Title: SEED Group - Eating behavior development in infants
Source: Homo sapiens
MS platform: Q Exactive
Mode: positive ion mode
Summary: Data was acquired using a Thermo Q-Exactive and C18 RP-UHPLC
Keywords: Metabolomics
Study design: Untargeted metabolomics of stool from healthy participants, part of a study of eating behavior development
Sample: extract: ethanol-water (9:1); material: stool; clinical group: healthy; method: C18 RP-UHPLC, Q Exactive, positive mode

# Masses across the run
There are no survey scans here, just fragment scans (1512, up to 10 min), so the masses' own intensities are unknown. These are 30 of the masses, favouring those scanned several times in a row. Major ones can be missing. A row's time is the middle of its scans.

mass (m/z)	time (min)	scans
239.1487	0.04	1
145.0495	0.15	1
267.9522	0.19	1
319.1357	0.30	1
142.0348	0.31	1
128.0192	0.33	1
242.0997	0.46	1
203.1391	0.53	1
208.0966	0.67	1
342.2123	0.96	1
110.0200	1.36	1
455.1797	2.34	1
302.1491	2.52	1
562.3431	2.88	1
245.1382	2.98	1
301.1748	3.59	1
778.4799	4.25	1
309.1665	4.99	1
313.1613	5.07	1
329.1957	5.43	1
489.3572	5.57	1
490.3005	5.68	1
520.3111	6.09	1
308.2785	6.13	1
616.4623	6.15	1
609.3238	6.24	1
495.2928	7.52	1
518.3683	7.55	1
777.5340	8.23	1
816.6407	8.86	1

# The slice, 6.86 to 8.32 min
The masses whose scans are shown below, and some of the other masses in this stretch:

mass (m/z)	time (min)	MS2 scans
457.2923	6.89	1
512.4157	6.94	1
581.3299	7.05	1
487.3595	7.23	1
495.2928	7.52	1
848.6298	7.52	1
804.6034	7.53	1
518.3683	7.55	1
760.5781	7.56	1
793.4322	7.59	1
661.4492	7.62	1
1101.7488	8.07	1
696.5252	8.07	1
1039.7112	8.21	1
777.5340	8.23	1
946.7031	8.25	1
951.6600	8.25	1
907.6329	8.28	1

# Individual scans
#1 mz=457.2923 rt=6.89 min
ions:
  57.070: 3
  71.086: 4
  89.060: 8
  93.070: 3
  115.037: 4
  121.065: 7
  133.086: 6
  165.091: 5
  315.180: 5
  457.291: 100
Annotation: Fragments with one fitting formula: 121.065 C8H9O+, 93.070 C7H9+, 89.060 C4H9O2+, 71.086 C5H11+, 57.070 C4H9+. No confident formula. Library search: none. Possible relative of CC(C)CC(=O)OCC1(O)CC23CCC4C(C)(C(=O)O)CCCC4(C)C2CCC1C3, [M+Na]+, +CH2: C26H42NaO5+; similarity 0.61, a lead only.

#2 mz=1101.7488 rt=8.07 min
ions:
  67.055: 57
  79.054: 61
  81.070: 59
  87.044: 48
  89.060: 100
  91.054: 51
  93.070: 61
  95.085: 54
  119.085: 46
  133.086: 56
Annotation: Likely formula C54H110O20 ([M+Na]+, ion C54H110NaO20+). This ion alone may not settle the call.
Assigned peaks:
  67.055 = C5H7+
  79.054 = C6H7+
  81.070 = C6H9+
  87.044 = C4H7O2+
  89.060 = C4H9O2+
  91.054 = C7H7+
  93.070 = C7H9+
  95.085 = C7H11+
  119.085 = C9H11+

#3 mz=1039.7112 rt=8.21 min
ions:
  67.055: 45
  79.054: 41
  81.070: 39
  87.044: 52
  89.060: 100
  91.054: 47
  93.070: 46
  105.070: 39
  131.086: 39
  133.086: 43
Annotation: Fragments with one fitting formula: 131.086 C10H11+, 105.070 C8H9+, 93.070 C7H9+, 91.054 C7H7+, 89.060 C4H9O2+, 87.044 C4H7O2+, 81.070 C6H9+, 79.054 C6H7+, 67.055 C5H7+. No confident formula. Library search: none.

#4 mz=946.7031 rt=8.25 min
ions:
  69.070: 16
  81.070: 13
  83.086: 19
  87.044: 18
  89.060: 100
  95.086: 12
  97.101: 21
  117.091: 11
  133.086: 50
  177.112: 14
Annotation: Tentatively CCCCCCCCC=CCCCCCCCCOCCOCCOCCOCCOCCOCCOCCOCCOCCOCCOCCOCCOCCOCCOCCO or a related isomer (C48H96O16, [M+NH4]+).
Assigned peaks:
  69.070 = C5H9+
  81.070 = C6H9+
  83.086 = C6H11+
  87.044 = C4H7O2+
  89.060 = C4H9O2+
  95.086 = C7H11+
  97.101 = C7H13+
  117.091 = C6H13O2+
  177.112 = C8H17O4+
Candidates for C48H96O16 [M+NH4]+, with the chance of each:
  38% CCCCCCCCC=CCCCCCCCCOCCOCCOCCOCCOCCOCCOCCOCCOCCOCCOCCOCCOCCOCCOCCO
  62% not listed

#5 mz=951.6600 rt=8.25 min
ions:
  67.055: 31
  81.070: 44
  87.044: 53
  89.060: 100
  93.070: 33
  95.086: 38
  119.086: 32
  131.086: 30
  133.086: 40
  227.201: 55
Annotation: Comes out with scan 4, and together they fit one molecule, C48H96O16, as [M+NH4]+ there and [M+Na]+ here. The ion is then C48H96NaO16+.
Assigned peaks:
  67.055 = C5H7+
  81.070 = C6H9+
  87.044 = C4H7O2+
  89.060 = C4H9O2+
  93.070 = C7H9+
  95.086 = C7H11+
  119.086 = C9H11+
  131.086 = C10H11+
  227.201 = C14H27O2+

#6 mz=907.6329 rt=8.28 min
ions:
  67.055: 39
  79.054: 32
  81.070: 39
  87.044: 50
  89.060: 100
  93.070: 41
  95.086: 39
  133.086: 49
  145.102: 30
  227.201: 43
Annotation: Likely formula C46H92O15 ([M+Na]+, ion C46H92NaO15+). This ion alone may not settle the call.
Assigned peaks:
  67.055 = C5H7+
  79.054 = C6H7+
  81.070 = C6H9+
  87.044 = C4H7O2+
  89.060 = C4H9O2+
  93.070 = C7H9+
  95.086 = C7H11+
  145.102 = C11H13+
  227.201 = C14H27O2+

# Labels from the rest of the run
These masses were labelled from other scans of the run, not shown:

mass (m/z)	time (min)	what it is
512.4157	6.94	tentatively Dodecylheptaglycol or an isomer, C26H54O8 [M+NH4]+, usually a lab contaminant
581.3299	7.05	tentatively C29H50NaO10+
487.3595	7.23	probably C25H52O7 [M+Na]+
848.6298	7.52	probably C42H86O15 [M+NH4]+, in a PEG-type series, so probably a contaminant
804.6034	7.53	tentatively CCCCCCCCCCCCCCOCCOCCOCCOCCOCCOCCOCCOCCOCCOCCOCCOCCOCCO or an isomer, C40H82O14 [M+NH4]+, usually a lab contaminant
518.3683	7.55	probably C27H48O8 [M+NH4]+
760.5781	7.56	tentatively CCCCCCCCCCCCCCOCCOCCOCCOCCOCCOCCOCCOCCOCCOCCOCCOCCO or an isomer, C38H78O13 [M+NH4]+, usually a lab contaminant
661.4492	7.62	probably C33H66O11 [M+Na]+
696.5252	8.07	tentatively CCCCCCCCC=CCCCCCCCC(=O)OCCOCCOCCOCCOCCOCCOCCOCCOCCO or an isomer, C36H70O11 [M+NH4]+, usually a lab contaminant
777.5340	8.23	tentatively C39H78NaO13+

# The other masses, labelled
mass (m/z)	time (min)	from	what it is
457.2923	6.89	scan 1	unknown
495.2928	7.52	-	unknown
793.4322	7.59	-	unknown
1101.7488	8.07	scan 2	probably C54H110O20 [M+Na]+
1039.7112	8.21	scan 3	unknown
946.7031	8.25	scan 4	tentatively CCCCCCCCC=CCCCCCCCCOCCOCCOCCOCCOCCOCCOCCOCCOCCOCCOCCOCCOCCOCCOCCO or an isomer, C48H96O16 [M+NH4]+, usually a lab contaminant
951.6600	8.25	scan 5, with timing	probably [M+Na]+ of the molecule that gives 946.7031 (C48H96O16), usually a lab contaminant
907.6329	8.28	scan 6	probably C46H92O15 [M+Na]+

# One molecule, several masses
- At 8.25 min, 2 masses probably come from one molecule, tentatively CCCCCCCCC=CCCCCCCCCOCCOCCOCCOCCOCCOCCOCCOCCOCCOCCOCCOCCOCCOCCOCCO or an isomer (C48H96O16), usually a lab contaminant: 946.7031 [M+NH4]+ and 951.6600 [M+Na]+.